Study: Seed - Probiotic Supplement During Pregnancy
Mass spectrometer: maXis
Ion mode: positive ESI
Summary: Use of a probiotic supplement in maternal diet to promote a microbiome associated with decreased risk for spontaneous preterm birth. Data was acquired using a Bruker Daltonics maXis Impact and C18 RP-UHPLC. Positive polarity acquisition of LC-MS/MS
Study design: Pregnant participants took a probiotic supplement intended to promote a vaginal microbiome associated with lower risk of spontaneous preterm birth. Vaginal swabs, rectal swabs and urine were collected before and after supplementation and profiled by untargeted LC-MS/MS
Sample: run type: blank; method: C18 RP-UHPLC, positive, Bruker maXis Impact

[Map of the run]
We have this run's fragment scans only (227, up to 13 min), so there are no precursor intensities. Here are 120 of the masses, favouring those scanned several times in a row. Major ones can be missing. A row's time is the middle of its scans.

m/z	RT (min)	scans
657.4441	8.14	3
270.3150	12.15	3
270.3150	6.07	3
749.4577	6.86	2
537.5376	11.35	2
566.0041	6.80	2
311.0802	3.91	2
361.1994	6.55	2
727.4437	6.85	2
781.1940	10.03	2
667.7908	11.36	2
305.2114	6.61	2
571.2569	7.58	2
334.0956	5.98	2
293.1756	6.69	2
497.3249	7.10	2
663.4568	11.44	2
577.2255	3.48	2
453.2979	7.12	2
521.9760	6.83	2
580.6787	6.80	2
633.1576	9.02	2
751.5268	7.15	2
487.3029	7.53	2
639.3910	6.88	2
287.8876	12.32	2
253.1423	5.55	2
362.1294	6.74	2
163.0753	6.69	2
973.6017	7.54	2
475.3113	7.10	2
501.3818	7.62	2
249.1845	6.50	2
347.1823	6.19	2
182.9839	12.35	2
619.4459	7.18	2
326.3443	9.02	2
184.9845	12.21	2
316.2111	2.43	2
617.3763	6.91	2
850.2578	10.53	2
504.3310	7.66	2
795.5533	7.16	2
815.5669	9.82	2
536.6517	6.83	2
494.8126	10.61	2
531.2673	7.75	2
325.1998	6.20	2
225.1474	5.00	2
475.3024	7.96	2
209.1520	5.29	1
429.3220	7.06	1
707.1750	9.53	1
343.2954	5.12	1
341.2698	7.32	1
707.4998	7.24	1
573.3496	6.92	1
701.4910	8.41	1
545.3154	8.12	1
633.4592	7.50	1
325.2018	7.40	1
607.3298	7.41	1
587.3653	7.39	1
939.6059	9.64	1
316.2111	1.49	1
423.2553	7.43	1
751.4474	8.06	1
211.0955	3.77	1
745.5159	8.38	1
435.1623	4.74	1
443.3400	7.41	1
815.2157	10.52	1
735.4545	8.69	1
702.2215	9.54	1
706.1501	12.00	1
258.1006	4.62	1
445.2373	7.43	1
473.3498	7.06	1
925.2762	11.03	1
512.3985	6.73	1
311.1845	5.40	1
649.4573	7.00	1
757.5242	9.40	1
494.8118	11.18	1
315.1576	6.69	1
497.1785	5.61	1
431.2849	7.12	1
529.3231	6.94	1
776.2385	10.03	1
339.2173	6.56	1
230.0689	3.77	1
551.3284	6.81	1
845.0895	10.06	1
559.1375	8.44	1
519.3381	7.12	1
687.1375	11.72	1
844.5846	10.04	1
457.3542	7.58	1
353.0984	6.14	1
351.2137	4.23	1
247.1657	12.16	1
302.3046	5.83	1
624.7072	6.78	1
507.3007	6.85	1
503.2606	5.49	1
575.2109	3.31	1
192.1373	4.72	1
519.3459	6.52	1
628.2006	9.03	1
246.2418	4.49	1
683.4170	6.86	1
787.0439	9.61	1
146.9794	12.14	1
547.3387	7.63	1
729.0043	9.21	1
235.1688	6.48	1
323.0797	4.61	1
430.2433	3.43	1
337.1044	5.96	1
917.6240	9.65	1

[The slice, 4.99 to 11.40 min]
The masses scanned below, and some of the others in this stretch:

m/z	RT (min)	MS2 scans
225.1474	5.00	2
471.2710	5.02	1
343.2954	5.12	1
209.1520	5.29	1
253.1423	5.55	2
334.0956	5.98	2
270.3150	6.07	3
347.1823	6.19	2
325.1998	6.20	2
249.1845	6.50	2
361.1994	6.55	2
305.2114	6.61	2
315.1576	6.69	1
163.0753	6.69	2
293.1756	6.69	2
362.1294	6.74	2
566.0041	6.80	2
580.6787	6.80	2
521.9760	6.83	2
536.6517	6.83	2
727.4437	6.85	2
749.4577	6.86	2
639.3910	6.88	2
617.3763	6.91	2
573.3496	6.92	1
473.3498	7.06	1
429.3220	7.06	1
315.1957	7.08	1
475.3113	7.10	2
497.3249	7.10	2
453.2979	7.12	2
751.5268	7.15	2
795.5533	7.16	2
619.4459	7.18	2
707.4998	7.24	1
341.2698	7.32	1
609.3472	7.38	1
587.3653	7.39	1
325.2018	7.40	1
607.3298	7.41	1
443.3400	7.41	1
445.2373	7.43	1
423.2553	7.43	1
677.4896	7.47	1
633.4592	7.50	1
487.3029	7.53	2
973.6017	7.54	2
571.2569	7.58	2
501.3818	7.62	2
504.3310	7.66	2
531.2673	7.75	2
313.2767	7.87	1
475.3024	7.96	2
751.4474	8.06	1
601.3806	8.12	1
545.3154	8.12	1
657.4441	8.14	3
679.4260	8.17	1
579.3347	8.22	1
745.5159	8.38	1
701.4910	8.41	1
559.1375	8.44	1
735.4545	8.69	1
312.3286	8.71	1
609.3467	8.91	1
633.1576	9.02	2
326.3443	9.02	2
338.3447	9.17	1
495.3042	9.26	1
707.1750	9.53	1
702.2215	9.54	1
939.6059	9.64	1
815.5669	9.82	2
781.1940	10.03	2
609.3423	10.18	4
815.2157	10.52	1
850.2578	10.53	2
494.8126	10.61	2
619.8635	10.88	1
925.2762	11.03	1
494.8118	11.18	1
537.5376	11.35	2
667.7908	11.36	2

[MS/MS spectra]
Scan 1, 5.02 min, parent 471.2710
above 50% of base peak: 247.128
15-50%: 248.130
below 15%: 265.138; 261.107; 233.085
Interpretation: Ranked ion formulas (unconfirmed): C23H39N2O8+, score 0.11. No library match.

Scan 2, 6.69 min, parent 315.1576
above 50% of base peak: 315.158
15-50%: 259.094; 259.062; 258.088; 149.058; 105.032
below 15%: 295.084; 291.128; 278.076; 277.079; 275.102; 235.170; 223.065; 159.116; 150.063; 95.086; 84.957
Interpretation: Likely formula C17H24O4 ([M+Na]+, ion C17H24NaO4+). This ion alone may not settle the call.
Fragment ions: m/z 95.086 C7H11+; m/z 259.094 C13H16NaO4+ loss of C4H8; m/z 315.158 C17H24NaO4+ precursor

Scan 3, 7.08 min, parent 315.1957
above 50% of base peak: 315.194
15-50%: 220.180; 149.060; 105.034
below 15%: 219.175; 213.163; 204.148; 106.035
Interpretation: Likely formula C20H26O3 ([M+H]+, ion C20H27O3+).
Fragment ions: m/z 105.034 C7H5O+; m/z 149.060 C9H9O2+; m/z 213.163 C16H21+; m/z 219.175 C15H23O+ loss of C5H4O2; m/z 315.194 C20H27O3+ precursor
Chance of each structure for C20H26O3 [M+H]+: Estradiol acetate, CC(=O)Oc1ccc2c(c1)CCC1C2CCC2(C)C(O)CCC12 (0.15); none of these (0.85)

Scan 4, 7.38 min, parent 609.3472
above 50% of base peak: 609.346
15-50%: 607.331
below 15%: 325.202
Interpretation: Ion formula probably C34H50NaO8+.

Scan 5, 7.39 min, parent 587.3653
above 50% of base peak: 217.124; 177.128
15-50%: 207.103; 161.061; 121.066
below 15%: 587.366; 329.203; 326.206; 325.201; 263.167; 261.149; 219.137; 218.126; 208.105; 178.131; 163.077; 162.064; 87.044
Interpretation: [M+H]+ of C34H50O8; best candidate, uncertain: Cc1cc(CCC(=O)OCCOCCOCCOC(=O)CCc2cc(C)c(O)c(C(C)(C)C)c2)cc(C(C)(C)C)c1O.
Fragment ions: m/z 87.044 C4H7O2+; m/z 121.066 C8H9O+; m/z 161.061 C10H9O2+; m/z 163.077 C10H11O2+; m/z 177.128 C12H17O+; m/z 207.103 C12H15O3+; m/z 217.124 C14H17O2+; m/z 219.137 C14H19O2+; m/z 261.149 C16H21O3+; m/z 263.167 C16H23O3+; m/z 325.201 C18H29O5+
Chance of each structure for C34H50O8 [M+H]+: Cc1cc(CCC(=O)OCCOCCOCCOC(=O)CCc2cc(C)c(O)c(C(C)(C)C)c2)cc(C(C)(C)C)c1O (0.61); CCC(C)c1cc(CCC(=O)OCCOCCOCCOC(=O)CCc2cc(C)c(O)c(C(C)CC)c2)cc(C)c1O (0.04); Cc1cc(O)c(C(C)(C)C)cc1CCC(=O)OCCOCCOCCOC(=O)CCc1cc(C)c(O)c(C(C)(C)C)c1 (0.04); Cc1cc(CCC(=O)OCCOCCOCCOC(=O)CCc2cc(C)c(O)cc2C(C)(C)C)c(C(C)(C)C)cc1O (0.04); Cc1c(CCC(=O)OCCOCCOCCOC(=O)CCc2ccc(O)c(C(C)(C)C)c2C)ccc(O)c1C(C)(C)C (0.03); none of these (0.24)

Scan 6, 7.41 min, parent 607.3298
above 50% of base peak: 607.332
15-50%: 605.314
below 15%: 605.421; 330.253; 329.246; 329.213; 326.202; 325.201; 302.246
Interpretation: Ion formula probably C34H48NaO8+. A better scan would help confirm this.

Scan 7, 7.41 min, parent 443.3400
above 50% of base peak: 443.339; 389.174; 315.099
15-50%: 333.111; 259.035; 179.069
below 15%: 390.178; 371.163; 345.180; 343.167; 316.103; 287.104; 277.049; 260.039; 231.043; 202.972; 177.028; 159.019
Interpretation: Ion formula probably C23H48NaO6+. This ion alone may not settle the call. Some main peaks are unassigned, so the spectrum may be mixed.

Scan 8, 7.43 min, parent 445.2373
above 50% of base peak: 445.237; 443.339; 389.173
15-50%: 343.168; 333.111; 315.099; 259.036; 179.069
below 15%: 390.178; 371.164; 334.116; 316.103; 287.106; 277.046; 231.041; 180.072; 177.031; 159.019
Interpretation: Ion formula probably C20H39NaO7P+. A better scan would help confirm this.
Fragment ions: m/z 259.036 C8H13NaO6P+; m/z 277.046 C8H15NaO7P+; m/z 287.106 C11H21NaO5P+; m/z 315.099 C12H21NaO6P+; m/z 333.111 C12H23NaO7P+; m/z 371.164 C16H29NaO6P+ loss of C4H10O; m/z 389.173 C16H31NaO7P+ loss of C4H8; m/z 445.237 C20H39NaO7P+ precursor

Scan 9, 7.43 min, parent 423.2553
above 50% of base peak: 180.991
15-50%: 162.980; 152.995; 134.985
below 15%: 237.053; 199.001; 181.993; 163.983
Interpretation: Likely formula C20H39O7P ([M+H]+, ion C20H40O7P+). A better scan would help confirm this.
Fragment ions: m/z 134.985 C3H4O4P+; m/z 152.995 C3H6O5P+; m/z 162.980 C4H4O5P+; m/z 180.991 C4H6O6P+
Chance of each structure for C20H39O7P [M+H]+: dibutyl 2-dibutoxyphosphorylbutanedioate, CCCCOC(=O)CC(C(=O)OCCCC)P(=O)(OCCCC)OCCCC (0.45); none of these (0.55)

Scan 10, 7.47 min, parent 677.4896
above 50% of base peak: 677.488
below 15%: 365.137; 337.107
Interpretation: Ion formula probably C35H70N2O8P+.

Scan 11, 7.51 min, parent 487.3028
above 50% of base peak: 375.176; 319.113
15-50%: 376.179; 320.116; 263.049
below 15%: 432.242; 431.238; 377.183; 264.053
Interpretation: [M+H]+ of C29H43O4P; best candidate, uncertain: CC(C)(C)c1cc2c(c(C(C)(C)C)c1)OP(=O)(O)Oc1c(cc(C(C)(C)C)cc1C(C)(C)C)C2. Class: Organic phosphoric acids and derivatives.
Fragment ions: m/z 319.113 C17H20O4P+; m/z 375.176 C21H28O4P+; m/z 431.238 C25H36O4P+ loss of C4H8
Chance of each structure for C29H43O4P [M+H]+: CC(C)(C)c1cc2c(c(C(C)(C)C)c1)OP(=O)(O)Oc1c(cc(C(C)(C)C)cc1C(C)(C)C)C2 (0.58); none of these (0.42)

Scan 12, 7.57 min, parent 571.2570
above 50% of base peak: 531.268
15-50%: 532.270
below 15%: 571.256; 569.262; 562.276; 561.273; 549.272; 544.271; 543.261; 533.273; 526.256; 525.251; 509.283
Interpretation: Mass differences fit CO to 543.261, CH2O2 to 525.251. Formula: undetermined. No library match.

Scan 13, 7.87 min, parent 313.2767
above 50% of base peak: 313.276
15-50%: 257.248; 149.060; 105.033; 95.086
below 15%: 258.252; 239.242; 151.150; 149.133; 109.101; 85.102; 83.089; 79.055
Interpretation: Likely the lipid MG 16:0 (C19H38O4, [M+H-H2O]+).
Fragment ions: m/z 79.055 C6H7+; m/z 85.102 C6H13+; m/z 95.086 C7H11+; m/z 109.101 C8H13+; m/z 149.133 C11H17+; m/z 151.150 C11H19+; m/z 257.248 C16H33O2+ loss of C3H4O; m/z 313.276 C19H37O3+ precursor

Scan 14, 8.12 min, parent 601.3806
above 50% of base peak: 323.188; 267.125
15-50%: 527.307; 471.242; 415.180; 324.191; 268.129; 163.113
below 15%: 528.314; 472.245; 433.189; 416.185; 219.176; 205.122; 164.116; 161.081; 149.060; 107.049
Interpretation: Likely formula C35H52O8 ([M+H]+, ion C35H53O8+).
Fragment ions: m/z 107.049 C7H7O+; m/z 149.060 C9H9O2+; m/z 161.081 C7H13O4+; m/z 163.113 C11H15O+; m/z 219.176 C15H23O+; m/z 267.125 C14H19O5+; m/z 323.188 C18H27O5+; m/z 415.180 C23H27O7+; m/z 433.189 C23H29O8+; m/z 471.242 C27H35O7+; m/z 527.307 C31H43O7+ loss of C4H10O
Chance of each structure for C35H52O8 [M+H]+: CC(C)(C)c1cc(CCC(=O)OCC(CO)(CO)COC(=O)CCc2cc(C(C)(C)C)c(O)c(C(C)(C)C)c2)ccc1O (in silico) (0.12); none of these (0.88)

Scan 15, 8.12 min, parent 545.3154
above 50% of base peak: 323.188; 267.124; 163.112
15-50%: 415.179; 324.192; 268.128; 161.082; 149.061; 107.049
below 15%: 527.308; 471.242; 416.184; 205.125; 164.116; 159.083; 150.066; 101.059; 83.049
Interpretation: Likely CC(C)(C)c1cc(CCC(=O)OCC(CO)(CO)COC(=O)CCc2ccc(O)c(C(C)(C)C)c2)ccc1O (C31H44O8, [M+H]+). Class: Benzene and substituted derivatives.
Fragment ions: m/z 83.049 C5H7O+; m/z 101.059 C5H9O2+; m/z 107.049 C7H7O+ hydroxybenzyl; m/z 149.061 C9H9O2+; m/z 161.082 C7H13O4+; m/z 163.112 C11H15O+ from *Cc1ccc(O)c(C(C)(C)C)c1; m/z 205.125 C13H17O2+ from *C(=O)CCc1ccc(O)c(C(C)(C)C)c1; m/z 267.124 C14H19O5+; m/z 323.188 C18H27O5+ from *CC(CO)(CO)COC(=O)CCc1ccc(O)c(C(C)(C)C)c1; m/z 415.179 C23H27O7+; m/z 471.242 C27H35O7+ loss of C4H10O
Chance of each structure for C31H44O8 [M+H]+: CC(C)(C)c1cc(CCC(=O)OCC(CO)(CO)COC(=O)CCc2ccc(O)c(C(C)(C)C)c2)ccc1O (0.71); none of these (0.29)

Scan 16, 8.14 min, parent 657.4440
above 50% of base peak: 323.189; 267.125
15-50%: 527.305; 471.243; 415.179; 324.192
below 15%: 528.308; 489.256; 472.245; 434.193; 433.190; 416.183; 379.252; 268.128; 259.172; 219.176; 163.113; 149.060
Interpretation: [M+H]+ of C39H60O8; best candidate, uncertain: CC(C)(C)c1cc(CCC(=O)OCC(CO)(CO)COC(=O)CCc2cc(C(C)(C)C)c(O)c(C(C)(C)C)c2)cc(C(C)(C)C)c1O.
Fragment ions: m/z 149.060 C9H9O2+; m/z 163.113 C11H15O+; m/z 219.176 C15H23O+; m/z 259.172 C17H23O2+; m/z 267.125 C14H19O5+; m/z 323.189 C18H27O5+; m/z 379.252 C22H35O5+; m/z 415.179 C23H27O7+; m/z 433.190 C23H29O8+; m/z 471.243 C27H35O7+; m/z 527.305 C31H43O7+
Chance of each structure for C39H60O8 [M+H]+: CC(C)(C)c1cc(CCC(=O)OCC(CO)(CO)COC(=O)CCc2cc(C(C)(C)C)c(O)c(C(C)(C)C)c2)cc(C(C)(C)C)c1O (0.65); CC(C)(C)c1cc(CCC(=O)OCC(C)(COC(=O)CCc2cc(C(C)(C)C)c(O)c(C(C)(C)C)c2)C(O)O)cc(C(C)(C)C)c1O (0.07); none of these (0.28)

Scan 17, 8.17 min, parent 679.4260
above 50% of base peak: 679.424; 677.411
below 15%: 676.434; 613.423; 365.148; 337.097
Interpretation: Elutes with scan 16, and together they fit one molecule, C39H60O8, as [M+H]+ there and [M+Na]+ here. That would make the ion C39H60NaO8+.

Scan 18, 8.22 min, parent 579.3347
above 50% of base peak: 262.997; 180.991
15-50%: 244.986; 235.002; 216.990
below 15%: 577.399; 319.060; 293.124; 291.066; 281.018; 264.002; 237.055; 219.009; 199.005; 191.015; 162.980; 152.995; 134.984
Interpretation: Ion formula probably C28H52O10P+. A better scan would help confirm this.

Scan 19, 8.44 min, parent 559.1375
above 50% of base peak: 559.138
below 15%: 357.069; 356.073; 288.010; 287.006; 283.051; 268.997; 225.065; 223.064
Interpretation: Likely siloxane background ion. A better scan would help confirm this.

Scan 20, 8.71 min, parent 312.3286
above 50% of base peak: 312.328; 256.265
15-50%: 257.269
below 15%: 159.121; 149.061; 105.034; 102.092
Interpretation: [M+H]+ of C20H41NO; a weak lead is N-ethyloctadecanamide, CCCCCCCCCCCCCCCCCC(=O)NCC or something close to it.
Fragment ions: m/z 102.092 C5H12NO+; m/z 256.265 C16H34NO+ loss of C4H8; m/z 312.328 C20H42NO+ precursor

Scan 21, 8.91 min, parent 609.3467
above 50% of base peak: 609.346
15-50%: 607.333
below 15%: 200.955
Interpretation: Likely siloxane background ion. A better scan would help confirm this.

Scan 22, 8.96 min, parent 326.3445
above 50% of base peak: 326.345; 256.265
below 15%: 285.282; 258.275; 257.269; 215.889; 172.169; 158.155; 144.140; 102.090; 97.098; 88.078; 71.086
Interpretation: Likely formula C21H43NO ([M+H]+, ion C21H44NO+). Class: Fatty Acyls.
Fragment ions: m/z 88.078 C4H10NO+; m/z 102.090 C5H12NO+; m/z 144.140 C8H18NO+; m/z 158.155 C9H20NO+; m/z 256.265 C16H34NO+ loss of C5H10; m/z 326.345 C21H44NO+ precursor
Chance of each structure for C21H43NO [M+H]+: amylamine-C16:0, CCCCCCCCCCCCCCCC(=O)NCCCCC (0.16); N-(3-methylbutyl)hexadecanamide, CCCCCCCCCCCCCCCC(=O)NCCC(C)C (0.10); CCCCCCCCCCCCCCCC(=O)NCC(C)CC (in silico) (0.06); none of these (0.68)

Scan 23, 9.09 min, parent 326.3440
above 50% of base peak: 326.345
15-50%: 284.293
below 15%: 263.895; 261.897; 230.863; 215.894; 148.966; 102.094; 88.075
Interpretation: Ion formula probably C21H44NO+.

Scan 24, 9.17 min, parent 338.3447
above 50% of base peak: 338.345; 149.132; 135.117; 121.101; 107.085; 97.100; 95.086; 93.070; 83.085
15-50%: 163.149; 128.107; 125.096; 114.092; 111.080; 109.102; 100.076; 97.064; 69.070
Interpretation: Likely formula C22H43NO ([M+H]+, ion C22H44NO+).
Fragment ions: m/z 69.070 C5H9+; m/z 83.085 C6H11+; m/z 93.070 C7H9+; m/z 95.086 C7H11+; m/z 97.064 C6H9O+; m/z 97.100 C7H13+; m/z 100.076 C5H10NO+; m/z 107.085 C8H11+; m/z 109.102 C8H13+; m/z 111.080 C7H11O+; m/z 114.092 C6H12NO+; m/z 121.101 C9H13+; m/z 125.096 C8H13O+; m/z 128.107 C7H14NO+; m/z 135.117 C10H15+; m/z 149.132 C11H17+; m/z 163.149 C12H19+; m/z 338.345 C22H44NO+ precursor

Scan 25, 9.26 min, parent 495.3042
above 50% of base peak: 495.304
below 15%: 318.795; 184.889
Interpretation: Composition C29H45NaO3P+; not identified further. This ion alone may not settle the call.

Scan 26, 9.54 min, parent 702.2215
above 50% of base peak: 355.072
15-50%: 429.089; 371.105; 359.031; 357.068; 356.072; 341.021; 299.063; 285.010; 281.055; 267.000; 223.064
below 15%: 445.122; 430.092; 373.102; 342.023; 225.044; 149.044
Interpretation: Likely siloxane background ion.

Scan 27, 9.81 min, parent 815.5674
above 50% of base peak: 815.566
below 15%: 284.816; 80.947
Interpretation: Ion formula probably C44H81NO10P+. What was isolated is the M+1 isotope of that ion.

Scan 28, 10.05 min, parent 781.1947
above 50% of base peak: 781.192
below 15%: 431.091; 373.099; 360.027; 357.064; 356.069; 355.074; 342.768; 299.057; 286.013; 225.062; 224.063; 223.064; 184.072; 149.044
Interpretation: Likely siloxane background ion. A better scan would help confirm this.

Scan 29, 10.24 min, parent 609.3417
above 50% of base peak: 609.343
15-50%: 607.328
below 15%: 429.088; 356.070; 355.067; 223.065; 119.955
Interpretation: Ion formula probably C34H50NaO8+. A better scan would help confirm this.

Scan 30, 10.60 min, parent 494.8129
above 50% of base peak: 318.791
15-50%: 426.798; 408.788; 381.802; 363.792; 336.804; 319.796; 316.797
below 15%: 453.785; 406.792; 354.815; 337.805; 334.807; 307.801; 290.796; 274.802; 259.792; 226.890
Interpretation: Likely inorganic or metal-containing ion.

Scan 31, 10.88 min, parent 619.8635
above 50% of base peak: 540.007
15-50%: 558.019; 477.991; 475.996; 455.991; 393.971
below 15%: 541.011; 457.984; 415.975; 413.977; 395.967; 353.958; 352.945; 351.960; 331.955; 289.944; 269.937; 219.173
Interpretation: Likely inorganic or metal-containing ion.

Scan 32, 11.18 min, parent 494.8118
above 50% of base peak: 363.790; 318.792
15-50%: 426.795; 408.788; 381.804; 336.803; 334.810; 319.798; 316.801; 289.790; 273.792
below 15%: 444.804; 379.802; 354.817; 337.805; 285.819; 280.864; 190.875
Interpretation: Likely inorganic or metal-containing ion.

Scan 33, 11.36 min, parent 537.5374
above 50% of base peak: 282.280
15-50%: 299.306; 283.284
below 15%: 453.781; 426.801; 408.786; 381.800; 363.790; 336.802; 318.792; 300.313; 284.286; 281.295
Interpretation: [M+H]+ of C34H68N2O2; a weak lead is N-[2-(hexadecanoylamino)ethyl]hexadecanamide, CCCCCCCCCCCCCCCC(=O)NCCNC(=O)CCCCCCCCCCCCCCC or something close to it.
Fragment ions: m/z 281.295 C18H37N2+; m/z 282.280 C18H36NO+; m/z 299.306 C18H39N2O+

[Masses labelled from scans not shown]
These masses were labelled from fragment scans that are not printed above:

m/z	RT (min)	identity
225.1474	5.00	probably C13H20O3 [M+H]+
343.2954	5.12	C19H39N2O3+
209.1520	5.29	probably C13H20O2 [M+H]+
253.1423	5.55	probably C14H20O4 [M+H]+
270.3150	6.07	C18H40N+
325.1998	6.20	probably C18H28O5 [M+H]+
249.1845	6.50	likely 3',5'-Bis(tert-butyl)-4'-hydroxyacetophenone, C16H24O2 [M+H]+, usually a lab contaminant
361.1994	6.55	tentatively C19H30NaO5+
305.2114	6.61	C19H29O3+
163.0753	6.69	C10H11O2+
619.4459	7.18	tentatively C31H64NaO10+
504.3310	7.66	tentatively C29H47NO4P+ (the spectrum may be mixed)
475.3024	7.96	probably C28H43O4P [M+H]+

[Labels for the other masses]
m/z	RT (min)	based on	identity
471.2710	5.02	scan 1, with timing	probably [2M+Na]+ of the molecule that gives 225.1474 (C13H20O3)
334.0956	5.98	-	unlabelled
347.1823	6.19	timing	probably [M+Na]+ of the molecule that gives 325.1998 (C18H28O5)
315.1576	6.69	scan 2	probably C17H24O4 [M+Na]+
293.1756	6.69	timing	probably [M+H]+ of the molecule that gives 315.1576 (C17H24O4)
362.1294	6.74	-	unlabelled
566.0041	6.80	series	probably an ethoxylated polymer, in a series with steps of C2H4O
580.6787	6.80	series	probably an ethoxylated polymer, in a series with steps of C2H4O
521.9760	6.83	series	probably an ethoxylated polymer, in a series with steps of C2H4O
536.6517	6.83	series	probably an ethoxylated polymer, in a series with steps of C2H4O
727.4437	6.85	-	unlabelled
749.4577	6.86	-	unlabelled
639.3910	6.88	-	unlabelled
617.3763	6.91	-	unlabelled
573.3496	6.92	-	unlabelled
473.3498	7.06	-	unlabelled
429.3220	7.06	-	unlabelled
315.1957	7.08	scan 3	probably C20H26O3 [M+H]+
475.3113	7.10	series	probably an ethoxylated polymer, in a series with steps of C2H4O
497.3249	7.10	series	probably an ethoxylated polymer, in a series with steps of C2H4O
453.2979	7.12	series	probably an ethoxylated polymer, in a series with steps of C2H4O
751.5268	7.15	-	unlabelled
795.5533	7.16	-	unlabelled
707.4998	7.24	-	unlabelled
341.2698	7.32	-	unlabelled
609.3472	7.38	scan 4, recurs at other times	tentatively C34H50NaO8+ (perhaps background, or a peak's tail)
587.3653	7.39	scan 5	tentatively Cc1cc(CCC(=O)OCCOCCOCCOC(=O)CCc2cc(C)c(O)c(C(C)(C)C)c2)cc(C(C)(C)C)c1O, C34H50O8 [M+H]+, usually a lab contaminant
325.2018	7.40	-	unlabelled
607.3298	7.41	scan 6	tentatively C34H48NaO8+
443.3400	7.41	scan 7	tentatively C23H48NaO6+ (the spectrum may be mixed)
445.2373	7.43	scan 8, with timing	probably [M+Na]+ of the molecule that gives 423.2553 (C20H39O7P)
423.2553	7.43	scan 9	probably C20H39O7P [M+H]+
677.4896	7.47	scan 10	tentatively C35H70N2O8P+
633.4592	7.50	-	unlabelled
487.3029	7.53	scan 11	tentatively CC(C)(C)c1cc2c(c(C(C)(C)C)c1)OP(=O)(O)Oc1c(cc(C(C)(C)C)cc1C(C)(C)C)C2, C29H43O4P [M+H]+, usually a lab contaminant
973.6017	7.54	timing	probably [2M+H]+ of the molecule that gives 487.3029 (C29H43O4P), usually a lab contaminant
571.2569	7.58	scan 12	unlabelled
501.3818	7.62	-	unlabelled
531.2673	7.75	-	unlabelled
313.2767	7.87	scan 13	likely MG 16:0, C19H38O4 [M+H-H2O]+
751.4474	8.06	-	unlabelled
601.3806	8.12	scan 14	probably C35H52O8 [M+H]+
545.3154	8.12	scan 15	likely CC(C)(C)c1cc(CCC(=O)OCC(CO)(CO)COC(=O)CCc2ccc(O)c(C(C)(C)C)c2)ccc1O, C31H44O8 [M+H]+, usually a lab contaminant
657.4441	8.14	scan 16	tentatively CC(C)(C)c1cc(CCC(=O)OCC(CO)(CO)COC(=O)CCc2cc(C(C)(C)C)c(O)c(C(C)(C)C)c2)cc(C(C)(C)C)c1O, C39H60O8 [M+H]+, usually a lab contaminant
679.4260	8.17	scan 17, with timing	probably [M+Na]+ of the molecule that gives 657.4441 (C39H60O8), usually a lab contaminant
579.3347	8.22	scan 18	tentatively C28H52O10P+
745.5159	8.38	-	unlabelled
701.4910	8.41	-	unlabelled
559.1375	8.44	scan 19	probably a siloxane background ion
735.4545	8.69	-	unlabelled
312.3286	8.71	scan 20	tentatively N-ethyloctadecanamide or an isomer, C20H41NO [M+H]+, usually a lab contaminant
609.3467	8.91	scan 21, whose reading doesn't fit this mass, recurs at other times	unlabelled (perhaps background, or a peak's tail)
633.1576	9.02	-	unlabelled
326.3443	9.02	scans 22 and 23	probably C21H43NO [M+H]+
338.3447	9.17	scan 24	probably C22H43NO [M+H]+
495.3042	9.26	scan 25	probably C29H45NaO3P+
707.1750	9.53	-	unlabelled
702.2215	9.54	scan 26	probably a siloxane background ion
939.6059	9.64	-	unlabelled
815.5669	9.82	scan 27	perhaps an isotope peak of C44H81NO10P+
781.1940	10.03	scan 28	probably a siloxane background ion
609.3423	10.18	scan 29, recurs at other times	tentatively C34H50NaO8+ (perhaps background, or a peak's tail)
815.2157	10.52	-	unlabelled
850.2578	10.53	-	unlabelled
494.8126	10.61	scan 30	probably an inorganic or metal-containing ion
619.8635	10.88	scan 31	probably an inorganic or metal-containing ion
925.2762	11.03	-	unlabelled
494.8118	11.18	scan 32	probably an inorganic or metal-containing ion
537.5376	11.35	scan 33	tentatively N-[2-(hexadecanoylamino)ethyl]hexadecanamide or an isomer, C34H68N2O2 [M+H]+, usually a lab contaminant
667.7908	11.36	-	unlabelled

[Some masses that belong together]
- At 5.00 min, 2 masses probably come from one molecule, C13H20O3: 225.1474 [M+H]+ and 471.2710 [2M+Na]+.
- At 6.20 min, 2 masses probably come from one molecule, C18H28O5: 325.1998 [M+H]+ and 347.1823 [M+Na]+.
- At 6.69 min, 2 masses probably come from one molecule, C17H24O4: 315.1576 [M+Na]+ and 293.1756 [M+H]+.
- At 7.43 min, 2 masses probably come from one molecule, C20H39O7P: 423.2553 [M+H]+ and 445.2373 [M+Na]+.
- At 7.53 min, 2 masses probably come from one molecule, tentatively CC(C)(C)c1cc2c(c(C(C)(C)C)c1)OP(=O)(O)Oc1c(cc(C(C)(C)C)cc1C(C)(C)C)C2 (C29H43O4P), usually a lab contaminant: 487.3029 [M+H]+ and 973.6017 [2M+H]+.
- At 8.14 min, 2 masses probably come from one molecule, tentatively CC(C)(C)c1cc(CCC(=O)OCC(CO)(CO)COC(=O)CCc2cc(C(C)(C)C)c(O)c(C(C)(C)C)c2)cc(C(C)(C)C)c1O (C39H60O8), usually a lab contaminant: 657.4441 [M+H]+ and 679.4260 [M+Na]+.